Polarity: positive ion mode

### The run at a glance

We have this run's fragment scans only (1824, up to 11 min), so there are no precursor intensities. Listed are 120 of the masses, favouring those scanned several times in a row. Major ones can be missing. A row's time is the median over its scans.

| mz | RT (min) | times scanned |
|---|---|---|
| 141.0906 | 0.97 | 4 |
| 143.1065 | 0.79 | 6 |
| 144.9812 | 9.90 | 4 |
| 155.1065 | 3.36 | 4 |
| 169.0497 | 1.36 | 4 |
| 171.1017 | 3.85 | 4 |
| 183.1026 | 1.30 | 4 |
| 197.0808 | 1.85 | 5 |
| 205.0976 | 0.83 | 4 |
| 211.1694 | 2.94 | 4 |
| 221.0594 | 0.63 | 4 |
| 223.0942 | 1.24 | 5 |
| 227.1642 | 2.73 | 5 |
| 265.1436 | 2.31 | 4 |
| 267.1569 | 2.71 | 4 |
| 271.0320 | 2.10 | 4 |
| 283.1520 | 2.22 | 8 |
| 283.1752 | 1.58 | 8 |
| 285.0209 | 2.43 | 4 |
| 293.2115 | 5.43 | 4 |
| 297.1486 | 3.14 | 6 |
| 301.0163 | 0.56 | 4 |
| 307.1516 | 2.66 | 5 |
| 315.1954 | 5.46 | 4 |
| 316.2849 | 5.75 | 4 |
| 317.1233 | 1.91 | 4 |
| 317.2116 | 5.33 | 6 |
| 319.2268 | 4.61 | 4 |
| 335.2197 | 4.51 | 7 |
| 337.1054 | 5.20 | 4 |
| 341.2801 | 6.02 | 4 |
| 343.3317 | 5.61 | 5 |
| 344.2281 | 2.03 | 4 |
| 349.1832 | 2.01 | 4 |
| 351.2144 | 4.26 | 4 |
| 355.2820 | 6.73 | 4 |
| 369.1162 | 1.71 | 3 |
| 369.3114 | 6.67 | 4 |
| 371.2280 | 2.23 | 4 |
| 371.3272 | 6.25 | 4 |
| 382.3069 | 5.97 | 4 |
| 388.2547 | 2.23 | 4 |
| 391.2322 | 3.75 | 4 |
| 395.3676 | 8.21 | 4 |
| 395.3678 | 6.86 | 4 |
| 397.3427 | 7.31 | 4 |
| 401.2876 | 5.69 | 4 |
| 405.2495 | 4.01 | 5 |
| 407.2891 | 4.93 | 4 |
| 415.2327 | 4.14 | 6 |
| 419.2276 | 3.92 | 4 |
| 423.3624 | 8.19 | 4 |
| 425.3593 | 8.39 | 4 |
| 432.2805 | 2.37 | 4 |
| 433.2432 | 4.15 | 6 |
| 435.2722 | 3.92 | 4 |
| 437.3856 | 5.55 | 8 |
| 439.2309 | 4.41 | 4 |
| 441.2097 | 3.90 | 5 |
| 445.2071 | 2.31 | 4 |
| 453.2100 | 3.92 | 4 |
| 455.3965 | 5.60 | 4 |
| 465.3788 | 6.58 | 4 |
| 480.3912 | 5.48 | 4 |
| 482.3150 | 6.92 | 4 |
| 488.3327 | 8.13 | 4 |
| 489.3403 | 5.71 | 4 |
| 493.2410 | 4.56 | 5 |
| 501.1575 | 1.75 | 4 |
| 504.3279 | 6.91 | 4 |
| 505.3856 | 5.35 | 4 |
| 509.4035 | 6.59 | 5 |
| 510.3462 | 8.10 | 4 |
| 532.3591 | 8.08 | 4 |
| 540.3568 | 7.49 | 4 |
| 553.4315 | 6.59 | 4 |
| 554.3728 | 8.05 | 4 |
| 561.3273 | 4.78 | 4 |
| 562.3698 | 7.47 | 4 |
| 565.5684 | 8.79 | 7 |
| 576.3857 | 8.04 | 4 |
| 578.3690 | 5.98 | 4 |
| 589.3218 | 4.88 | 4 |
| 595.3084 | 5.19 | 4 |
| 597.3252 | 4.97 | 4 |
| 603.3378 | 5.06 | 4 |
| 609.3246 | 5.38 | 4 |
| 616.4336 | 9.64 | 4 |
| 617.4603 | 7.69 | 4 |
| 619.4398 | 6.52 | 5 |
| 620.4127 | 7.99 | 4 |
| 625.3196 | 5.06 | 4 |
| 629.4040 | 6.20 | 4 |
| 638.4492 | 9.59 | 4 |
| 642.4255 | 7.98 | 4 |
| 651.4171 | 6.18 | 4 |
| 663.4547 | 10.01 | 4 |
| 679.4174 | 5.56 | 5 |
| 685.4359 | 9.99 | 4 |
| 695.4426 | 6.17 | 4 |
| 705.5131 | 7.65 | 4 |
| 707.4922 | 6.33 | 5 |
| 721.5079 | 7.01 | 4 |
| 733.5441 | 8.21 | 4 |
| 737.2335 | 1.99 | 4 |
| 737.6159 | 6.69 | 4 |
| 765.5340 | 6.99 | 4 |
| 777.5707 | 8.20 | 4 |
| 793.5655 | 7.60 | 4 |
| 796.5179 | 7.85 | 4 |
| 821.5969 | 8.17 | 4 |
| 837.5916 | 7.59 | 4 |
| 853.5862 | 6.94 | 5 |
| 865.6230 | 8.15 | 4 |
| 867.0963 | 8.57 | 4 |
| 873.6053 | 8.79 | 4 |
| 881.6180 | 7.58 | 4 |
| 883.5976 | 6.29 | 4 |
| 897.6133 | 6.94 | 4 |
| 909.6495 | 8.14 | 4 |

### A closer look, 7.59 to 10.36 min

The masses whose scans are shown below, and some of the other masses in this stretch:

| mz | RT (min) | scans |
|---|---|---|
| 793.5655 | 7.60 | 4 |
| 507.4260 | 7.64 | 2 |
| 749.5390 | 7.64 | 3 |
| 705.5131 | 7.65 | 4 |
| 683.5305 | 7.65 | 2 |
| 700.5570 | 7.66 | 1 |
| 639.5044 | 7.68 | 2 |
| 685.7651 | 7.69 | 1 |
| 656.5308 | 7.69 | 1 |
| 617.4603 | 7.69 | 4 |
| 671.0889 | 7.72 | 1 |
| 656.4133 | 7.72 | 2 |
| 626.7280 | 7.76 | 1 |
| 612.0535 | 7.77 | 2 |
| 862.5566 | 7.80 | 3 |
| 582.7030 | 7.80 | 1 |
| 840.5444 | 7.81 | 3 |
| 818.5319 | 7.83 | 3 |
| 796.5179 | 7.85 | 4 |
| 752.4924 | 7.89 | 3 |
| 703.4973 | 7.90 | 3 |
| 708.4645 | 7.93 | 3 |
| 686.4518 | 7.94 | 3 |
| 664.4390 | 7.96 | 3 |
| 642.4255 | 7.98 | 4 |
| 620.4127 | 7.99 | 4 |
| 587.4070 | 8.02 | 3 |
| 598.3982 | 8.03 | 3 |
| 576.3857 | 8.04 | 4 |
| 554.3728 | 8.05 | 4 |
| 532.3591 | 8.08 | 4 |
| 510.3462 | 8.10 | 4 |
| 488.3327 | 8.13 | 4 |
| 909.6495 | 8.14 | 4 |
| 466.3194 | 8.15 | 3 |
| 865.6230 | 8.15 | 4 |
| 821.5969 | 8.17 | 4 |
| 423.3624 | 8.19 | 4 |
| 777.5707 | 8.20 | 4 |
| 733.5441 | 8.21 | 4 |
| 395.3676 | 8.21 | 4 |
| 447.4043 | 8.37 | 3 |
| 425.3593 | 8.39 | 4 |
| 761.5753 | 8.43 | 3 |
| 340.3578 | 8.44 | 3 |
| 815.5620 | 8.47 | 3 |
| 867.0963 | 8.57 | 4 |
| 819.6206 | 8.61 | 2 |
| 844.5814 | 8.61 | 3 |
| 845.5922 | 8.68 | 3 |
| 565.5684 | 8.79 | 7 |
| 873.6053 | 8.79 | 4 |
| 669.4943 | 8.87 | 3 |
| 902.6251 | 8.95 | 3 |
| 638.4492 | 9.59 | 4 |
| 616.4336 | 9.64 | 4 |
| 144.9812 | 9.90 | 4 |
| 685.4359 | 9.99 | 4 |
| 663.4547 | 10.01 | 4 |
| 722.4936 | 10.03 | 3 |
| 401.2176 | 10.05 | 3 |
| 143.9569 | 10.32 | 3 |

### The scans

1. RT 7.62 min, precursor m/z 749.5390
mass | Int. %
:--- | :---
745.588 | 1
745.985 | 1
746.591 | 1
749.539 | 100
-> Ion formula probably C38H78NaO12+. Another ion of the same compound would help confirm this.

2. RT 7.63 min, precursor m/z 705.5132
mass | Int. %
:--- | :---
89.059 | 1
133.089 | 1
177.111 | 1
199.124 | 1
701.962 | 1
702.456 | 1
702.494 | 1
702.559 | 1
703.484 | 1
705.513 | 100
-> Ion formula probably C36H74NaO11+. Another ion of the same compound would help confirm this.

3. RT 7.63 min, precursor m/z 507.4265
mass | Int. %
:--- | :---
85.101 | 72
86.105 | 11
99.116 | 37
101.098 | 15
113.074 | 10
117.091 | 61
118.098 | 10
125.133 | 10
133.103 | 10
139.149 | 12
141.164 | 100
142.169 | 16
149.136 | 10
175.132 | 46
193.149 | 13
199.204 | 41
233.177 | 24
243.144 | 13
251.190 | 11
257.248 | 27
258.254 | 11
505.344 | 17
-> C28H59O7+; most likely C28H58O7 as [M+H]+. No structure assigned. Likely class: Organooxygen compounds.
Fragment ions:
- 85.101 C6H13+
- 117.091 C6H13O2+
- 125.133 C9H17+
- 141.164 C10H21+
- 175.132 C9H19O3+
Structure candidates for C28H58O7 [M+H]+, most likely first:
- CCCCCCCCCCOCC(C)OCC(C)OCC(C)OCC(C)OCC(C)OCC(C)O (in silico): 0.13
- something else: 0.87

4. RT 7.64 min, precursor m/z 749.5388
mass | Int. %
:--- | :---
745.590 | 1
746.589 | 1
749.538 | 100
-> Ion formula probably C38H78NaO12+. Another ion of the same compound would help confirm this.

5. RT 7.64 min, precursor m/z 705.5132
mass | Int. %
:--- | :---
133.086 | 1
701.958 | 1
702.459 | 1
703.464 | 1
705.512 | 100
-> Ion formula probably C36H74NaO11+. Another ion of the same compound would help confirm this.

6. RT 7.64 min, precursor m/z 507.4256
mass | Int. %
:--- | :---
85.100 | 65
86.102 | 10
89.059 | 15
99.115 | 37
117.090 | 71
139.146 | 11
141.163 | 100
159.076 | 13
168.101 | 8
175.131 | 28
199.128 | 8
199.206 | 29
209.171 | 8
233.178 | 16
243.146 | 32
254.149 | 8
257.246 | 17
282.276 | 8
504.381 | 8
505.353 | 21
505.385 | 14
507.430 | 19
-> C28H59O7+; most likely C28H58O7 as [M+H]+. No structure assigned. A better scan would help confirm this.
Fragment ions:
- 85.100 C6H13+
- 117.090 C6H13O2+
- 141.163 C10H21+
- 199.206 C13H27O+
- 507.430 precursor
Structure candidates for C28H58O7 [M+H]+, most likely first:
- CCCCCCCCCCOCC(C)OCC(C)OCC(C)OCC(C)OCC(C)OCC(C)O (in silico): 0.10
- something else: 0.90

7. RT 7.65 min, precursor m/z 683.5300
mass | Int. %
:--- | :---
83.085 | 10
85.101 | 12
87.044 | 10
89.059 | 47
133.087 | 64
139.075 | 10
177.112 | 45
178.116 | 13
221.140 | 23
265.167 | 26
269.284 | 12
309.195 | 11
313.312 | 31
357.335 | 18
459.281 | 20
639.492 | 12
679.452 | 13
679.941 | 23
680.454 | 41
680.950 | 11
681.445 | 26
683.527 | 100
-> Ion formula probably C36H75O11+. A better scan would help confirm this.

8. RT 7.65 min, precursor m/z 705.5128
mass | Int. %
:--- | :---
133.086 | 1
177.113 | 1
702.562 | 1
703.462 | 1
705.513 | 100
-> Ion formula probably C36H74NaO11+. Another ion of the same compound would help confirm this.

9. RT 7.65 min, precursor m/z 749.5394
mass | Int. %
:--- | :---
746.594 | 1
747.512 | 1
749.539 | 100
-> Ion formula probably C38H78NaO12+. Another ion of the same compound would help confirm this.

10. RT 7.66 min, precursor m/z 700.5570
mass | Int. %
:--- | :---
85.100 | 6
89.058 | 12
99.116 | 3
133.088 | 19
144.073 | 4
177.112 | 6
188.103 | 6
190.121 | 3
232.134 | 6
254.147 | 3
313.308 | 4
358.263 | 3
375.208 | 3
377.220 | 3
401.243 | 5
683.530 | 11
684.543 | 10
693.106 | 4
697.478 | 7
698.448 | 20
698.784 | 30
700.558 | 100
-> Ion formula probably C36H78NO11+. A better scan would help confirm this.

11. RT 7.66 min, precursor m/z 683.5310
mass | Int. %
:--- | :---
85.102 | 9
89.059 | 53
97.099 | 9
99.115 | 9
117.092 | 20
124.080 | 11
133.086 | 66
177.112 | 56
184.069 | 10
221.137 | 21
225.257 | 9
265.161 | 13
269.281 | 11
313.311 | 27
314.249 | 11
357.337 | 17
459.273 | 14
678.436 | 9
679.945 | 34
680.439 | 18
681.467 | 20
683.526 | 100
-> Ion formula probably C36H75O11+. A better scan would help confirm this.
Fragment ions:
- 89.059 C4H9O2+
- 117.092 C6H13O2+
- 133.086 C6H13O3+
- 177.112 C8H17O4+
- 221.137 C10H21O5+
- 225.257 C16H33+
- 313.311 C20H41O2+
- 357.337 C22H45O3+
- 683.526 precursor
Structure candidates for C36H74O11 [M+H]+, most likely first:
- CCCCCCCCCCCCCCCCOCCOCCOCCOCCOCCOCCOCCOCCOCCOCCO: 0.24
- something else: 0.76

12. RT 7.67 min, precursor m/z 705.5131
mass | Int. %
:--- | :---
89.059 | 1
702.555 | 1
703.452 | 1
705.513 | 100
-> Ion formula probably C36H74NaO11+. Another ion of the same compound would help confirm this.

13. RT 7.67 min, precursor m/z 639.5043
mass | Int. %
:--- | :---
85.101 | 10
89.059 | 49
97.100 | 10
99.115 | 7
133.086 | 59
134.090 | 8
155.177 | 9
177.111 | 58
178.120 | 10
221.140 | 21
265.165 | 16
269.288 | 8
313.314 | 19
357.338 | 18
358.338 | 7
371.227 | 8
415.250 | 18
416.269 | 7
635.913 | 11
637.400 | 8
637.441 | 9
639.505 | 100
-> Ion formula probably C34H71O10+. A better scan would help confirm this.
Fragment ions:
- 85.101 C6H13+
- 97.100 C7H13+
- 265.165 C12H25O6+
- 371.227 C16H35O9+
- 639.505 precursor
Structure candidates for C34H70O10 [M+H]+, most likely first:
- CCCCCCCCCCCCCCCCOCCOCCOCCOCCOCCOCCOCCOCCOCCO: 0.15
- CC(C)(C)OCCCCCCCCCCCCCCOCCOCCOCCOCCOCCOCCOCCOCCO: 0.04
- something else: 0.81

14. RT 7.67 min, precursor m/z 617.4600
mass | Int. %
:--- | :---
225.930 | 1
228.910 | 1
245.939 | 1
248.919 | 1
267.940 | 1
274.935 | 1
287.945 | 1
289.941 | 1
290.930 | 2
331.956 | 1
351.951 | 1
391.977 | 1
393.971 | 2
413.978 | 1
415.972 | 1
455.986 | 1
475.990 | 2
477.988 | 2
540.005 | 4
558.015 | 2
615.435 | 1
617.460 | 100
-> Composition C32H66NaO9+; not identified further. Another ion of the same compound would help confirm this.

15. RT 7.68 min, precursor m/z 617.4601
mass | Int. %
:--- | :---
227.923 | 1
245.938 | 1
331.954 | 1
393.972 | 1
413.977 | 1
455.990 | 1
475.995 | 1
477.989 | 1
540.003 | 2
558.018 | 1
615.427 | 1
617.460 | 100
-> Composition C32H66NaO9+; not identified further. Another ion of the same compound would help confirm this.

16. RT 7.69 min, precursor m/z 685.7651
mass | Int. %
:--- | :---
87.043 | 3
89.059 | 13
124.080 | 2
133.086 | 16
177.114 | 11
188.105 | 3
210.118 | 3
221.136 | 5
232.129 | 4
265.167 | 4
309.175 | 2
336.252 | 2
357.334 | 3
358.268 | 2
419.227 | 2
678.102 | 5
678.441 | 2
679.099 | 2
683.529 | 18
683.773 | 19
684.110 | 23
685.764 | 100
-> Small ions: 133.086 C6H13O3+, 89.059 C4H9O2+, 87.043 C4H7O2+. Commonly read as 133.086 (polyethylene glycol unit), 89.059 (polyethylene glycol unit), though other structures fit. No formula scored well. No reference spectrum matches.

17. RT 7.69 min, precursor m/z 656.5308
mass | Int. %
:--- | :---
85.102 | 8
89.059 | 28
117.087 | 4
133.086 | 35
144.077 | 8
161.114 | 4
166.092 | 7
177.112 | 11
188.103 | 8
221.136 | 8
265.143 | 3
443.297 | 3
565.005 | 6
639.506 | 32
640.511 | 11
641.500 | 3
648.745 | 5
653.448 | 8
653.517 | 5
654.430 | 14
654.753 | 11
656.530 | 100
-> [M+NH4]+ of C34H70O10; a weak lead is CCCCCCCCCCCCCCCCOCCOCCOCCOCCOCCOCCOCCOCCOCCO or something close to it. A better scan would help confirm this.
Fragment ions:
- 265.143 C15H21O4+
- 639.506 C34H71O10+ loss of NH3
- 656.530 precursor
Structure candidates for C34H70O10 [M+NH4]+, most likely first:
- CCCCCCCCCCCCCCCCOCCOCCOCCOCCOCCOCCOCCOCCOCCO: 0.31
- something else: 0.69

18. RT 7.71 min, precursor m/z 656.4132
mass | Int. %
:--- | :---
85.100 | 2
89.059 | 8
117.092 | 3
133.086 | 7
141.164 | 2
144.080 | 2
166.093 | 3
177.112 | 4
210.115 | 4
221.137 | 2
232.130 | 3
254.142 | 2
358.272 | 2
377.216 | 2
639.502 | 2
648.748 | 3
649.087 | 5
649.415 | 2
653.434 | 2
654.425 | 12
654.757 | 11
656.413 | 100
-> Small ions: 141.164 C10H21+, 133.086 C6H13O3+, 89.059 C4H9O2+. Commonly read as 133.086 (polyethylene glycol unit), 89.059 (polyethylene glycol unit), though other structures fit. No formula scored well. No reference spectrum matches.

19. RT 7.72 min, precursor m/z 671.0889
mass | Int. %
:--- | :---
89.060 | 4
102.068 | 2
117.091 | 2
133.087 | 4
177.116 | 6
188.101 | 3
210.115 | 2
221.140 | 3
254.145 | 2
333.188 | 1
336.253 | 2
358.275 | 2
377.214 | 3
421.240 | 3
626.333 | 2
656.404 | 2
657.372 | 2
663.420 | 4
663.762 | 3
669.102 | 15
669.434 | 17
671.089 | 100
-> Small ions: 117.091 C6H13O2+, 89.060 C4H9O2+. Commonly read as 89.060 (polyethylene glycol unit), though other structures fit. No formula scored well. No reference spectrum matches.

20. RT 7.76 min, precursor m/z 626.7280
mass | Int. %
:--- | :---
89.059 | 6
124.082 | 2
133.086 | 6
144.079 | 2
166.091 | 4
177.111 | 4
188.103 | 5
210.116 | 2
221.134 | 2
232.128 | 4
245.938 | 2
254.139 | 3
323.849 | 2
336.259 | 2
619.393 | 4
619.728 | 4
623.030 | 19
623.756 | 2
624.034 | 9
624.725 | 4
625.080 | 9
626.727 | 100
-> Small ions: 133.086 C6H13O3+, 89.059 C4H9O2+. Commonly read as 133.086 (polyethylene glycol unit), 89.059 (polyethylene glycol unit), though other structures fit. No formula scored well. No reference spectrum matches.

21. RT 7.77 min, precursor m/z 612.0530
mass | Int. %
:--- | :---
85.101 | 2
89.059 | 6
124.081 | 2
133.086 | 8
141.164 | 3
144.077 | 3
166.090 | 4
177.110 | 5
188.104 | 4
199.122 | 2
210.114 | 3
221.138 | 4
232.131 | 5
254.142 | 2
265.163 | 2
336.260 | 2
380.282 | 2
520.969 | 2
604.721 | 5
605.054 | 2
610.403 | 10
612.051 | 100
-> Small ions: 141.164 C10H21+, 133.086 C6H13O3+, 89.059 C4H9O2+, 85.101 C6H13+. Commonly read as 133.086 (polyethylene glycol unit), 89.059 (polyethylene glycol unit), though other structures fit. No formula scored well. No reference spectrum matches.

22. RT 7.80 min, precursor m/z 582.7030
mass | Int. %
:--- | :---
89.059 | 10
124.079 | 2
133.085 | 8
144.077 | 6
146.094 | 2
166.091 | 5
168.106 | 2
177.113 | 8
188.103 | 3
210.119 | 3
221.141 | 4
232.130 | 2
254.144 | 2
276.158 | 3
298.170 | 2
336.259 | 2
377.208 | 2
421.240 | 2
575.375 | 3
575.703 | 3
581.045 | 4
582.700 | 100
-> Small ions: 144.077 C5H10N3O2+, 89.059 C4H9O2+. Commonly read as 89.059 (polyethylene glycol unit), though other structures fit. No formula scored well. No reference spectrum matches.

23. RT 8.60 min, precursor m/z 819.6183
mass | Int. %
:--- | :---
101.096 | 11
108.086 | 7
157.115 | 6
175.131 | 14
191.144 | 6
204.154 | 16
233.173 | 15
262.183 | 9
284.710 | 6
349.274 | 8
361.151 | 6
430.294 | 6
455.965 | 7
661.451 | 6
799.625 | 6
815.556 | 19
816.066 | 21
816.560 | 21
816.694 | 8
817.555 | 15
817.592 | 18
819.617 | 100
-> Small ions: 101.096 C6H13O+. No formula scored well. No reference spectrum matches.

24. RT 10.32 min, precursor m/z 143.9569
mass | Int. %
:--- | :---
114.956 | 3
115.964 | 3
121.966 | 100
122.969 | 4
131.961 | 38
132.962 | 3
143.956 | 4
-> Likely inorganic or metal-containing ion. A better scan would help confirm this.

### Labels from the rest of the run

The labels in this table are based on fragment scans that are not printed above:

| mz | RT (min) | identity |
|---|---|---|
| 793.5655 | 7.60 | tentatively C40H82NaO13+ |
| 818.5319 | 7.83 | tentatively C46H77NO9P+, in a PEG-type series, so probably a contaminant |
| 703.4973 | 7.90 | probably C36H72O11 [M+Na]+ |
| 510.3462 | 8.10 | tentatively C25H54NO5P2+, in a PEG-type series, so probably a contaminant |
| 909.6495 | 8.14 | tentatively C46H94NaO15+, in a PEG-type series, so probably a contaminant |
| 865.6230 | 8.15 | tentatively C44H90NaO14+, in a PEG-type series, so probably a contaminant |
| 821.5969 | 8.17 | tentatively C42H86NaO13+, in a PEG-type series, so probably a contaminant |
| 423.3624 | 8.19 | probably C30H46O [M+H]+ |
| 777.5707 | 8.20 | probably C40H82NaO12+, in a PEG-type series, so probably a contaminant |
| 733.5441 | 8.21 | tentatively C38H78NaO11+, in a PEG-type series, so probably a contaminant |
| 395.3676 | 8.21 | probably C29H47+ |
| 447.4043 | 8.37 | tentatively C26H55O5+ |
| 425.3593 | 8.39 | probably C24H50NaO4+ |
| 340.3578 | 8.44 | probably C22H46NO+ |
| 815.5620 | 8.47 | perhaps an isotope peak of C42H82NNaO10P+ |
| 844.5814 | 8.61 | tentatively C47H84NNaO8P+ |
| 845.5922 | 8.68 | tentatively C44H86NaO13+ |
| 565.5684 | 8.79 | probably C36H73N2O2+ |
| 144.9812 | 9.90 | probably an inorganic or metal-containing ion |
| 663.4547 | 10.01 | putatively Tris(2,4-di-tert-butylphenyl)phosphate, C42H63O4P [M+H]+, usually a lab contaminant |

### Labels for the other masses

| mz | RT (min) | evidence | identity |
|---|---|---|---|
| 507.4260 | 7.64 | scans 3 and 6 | probably C28H58O7 [M+H]+, in a PEG-type series, so probably a contaminant |
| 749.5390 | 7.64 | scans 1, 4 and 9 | tentatively C38H78NaO12+ |
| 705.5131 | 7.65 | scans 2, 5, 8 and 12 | tentatively C36H74NaO11+ |
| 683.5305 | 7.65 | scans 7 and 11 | tentatively C36H75O11+, in a PEG-type series, so probably a contaminant |
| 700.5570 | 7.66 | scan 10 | tentatively C36H78NO11+ |
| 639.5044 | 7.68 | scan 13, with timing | probably [M+H]+ of the molecule that gives 656.5308 (tentatively CCCCCCCCCCCCCCCCOCCOCCOCCOCCOCCOCCOCCOCCOCCO or an isomer), usually a lab contaminant |
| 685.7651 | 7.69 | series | likely a PEG-type polymer or detergent, in a series 44.026 Da apart in neutral mass |
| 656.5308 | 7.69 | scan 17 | tentatively CCCCCCCCCCCCCCCCOCCOCCOCCOCCOCCOCCOCCOCCOCCO or an isomer, C34H70O10 [M+NH4]+, usually a lab contaminant |
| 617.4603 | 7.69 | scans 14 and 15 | probably C32H66NaO9+ |
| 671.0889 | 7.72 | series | likely a PEG-type polymer or detergent, in a series 44.026 Da apart in neutral mass |
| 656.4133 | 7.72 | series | likely a PEG-type polymer or detergent, in a series 44.026 Da apart in neutral mass |
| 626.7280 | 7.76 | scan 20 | unassigned |
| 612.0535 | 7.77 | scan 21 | unassigned |
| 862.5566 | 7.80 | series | likely a PEG-type polymer or detergent, in a series 44.026 Da apart in neutral mass |
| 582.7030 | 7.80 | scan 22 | unassigned |
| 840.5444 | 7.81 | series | likely a PEG-type polymer or detergent, in a series 44.026 Da apart in neutral mass |
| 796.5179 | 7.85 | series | likely a PEG-type polymer or detergent, in a series 44.026 Da apart in neutral mass |
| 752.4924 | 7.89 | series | likely a PEG-type polymer or detergent, in a series 44.026 Da apart in neutral mass |
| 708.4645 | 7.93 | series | likely a PEG-type polymer or detergent, in a series 44.026 Da apart in neutral mass |
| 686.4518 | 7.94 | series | likely a PEG-type polymer or detergent, in a series 44.026 Da apart in neutral mass |
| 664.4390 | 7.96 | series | likely a PEG-type polymer or detergent, in a series 44.026 Da apart in neutral mass |
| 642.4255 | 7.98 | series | likely a PEG-type polymer or detergent, in a series 44.026 Da apart in neutral mass |
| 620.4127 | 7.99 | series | likely a PEG-type polymer or detergent, in a series 44.026 Da apart in neutral mass |
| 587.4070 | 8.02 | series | likely a PEG-type polymer or detergent, in a series 44.026 Da apart in neutral mass |
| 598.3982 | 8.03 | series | likely a PEG-type polymer or detergent, in a series 44.026 Da apart in neutral mass |
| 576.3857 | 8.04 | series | likely a PEG-type polymer or detergent, in a series 44.026 Da apart in neutral mass |
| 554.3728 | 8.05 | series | likely a PEG-type polymer or detergent, in a series 44.026 Da apart in neutral mass |
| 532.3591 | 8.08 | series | likely a PEG-type polymer or detergent, in a series 44.026 Da apart in neutral mass |
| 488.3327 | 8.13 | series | likely a PEG-type polymer or detergent, in a series 44.026 Da apart in neutral mass |
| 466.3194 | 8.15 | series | likely a PEG-type polymer or detergent, in a series 44.026 Da apart in neutral mass |
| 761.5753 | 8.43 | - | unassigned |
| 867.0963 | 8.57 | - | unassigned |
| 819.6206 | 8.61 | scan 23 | unassigned |
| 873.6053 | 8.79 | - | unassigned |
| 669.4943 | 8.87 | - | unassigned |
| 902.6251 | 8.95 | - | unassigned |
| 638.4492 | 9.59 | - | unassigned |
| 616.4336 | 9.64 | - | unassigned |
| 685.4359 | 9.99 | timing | probably [M+Na]+ of the molecule that gives 663.4547 (putatively Tris(2,4-di-tert-butylphenyl)phosphate), usually a lab contaminant |
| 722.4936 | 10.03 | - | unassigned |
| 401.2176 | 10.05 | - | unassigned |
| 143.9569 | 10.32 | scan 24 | probably an inorganic or metal-containing ion |

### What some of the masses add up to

- At 7.69 min, 2 masses probably come from one molecule, tentatively CCCCCCCCCCCCCCCCOCCOCCOCCOCCOCCOCCOCCOCCOCCO or an isomer (C34H70O10), usually a lab contaminant: 656.5308 [M+NH4]+ and 639.5044 [M+H]+.
- At 10.01 min, 2 masses probably come from one molecule, putatively Tris(2,4-di-tert-butylphenyl)phosphate (C42H63O4P), usually a lab contaminant: 663.4547 [M+H]+ and 685.4359 [M+Na]+.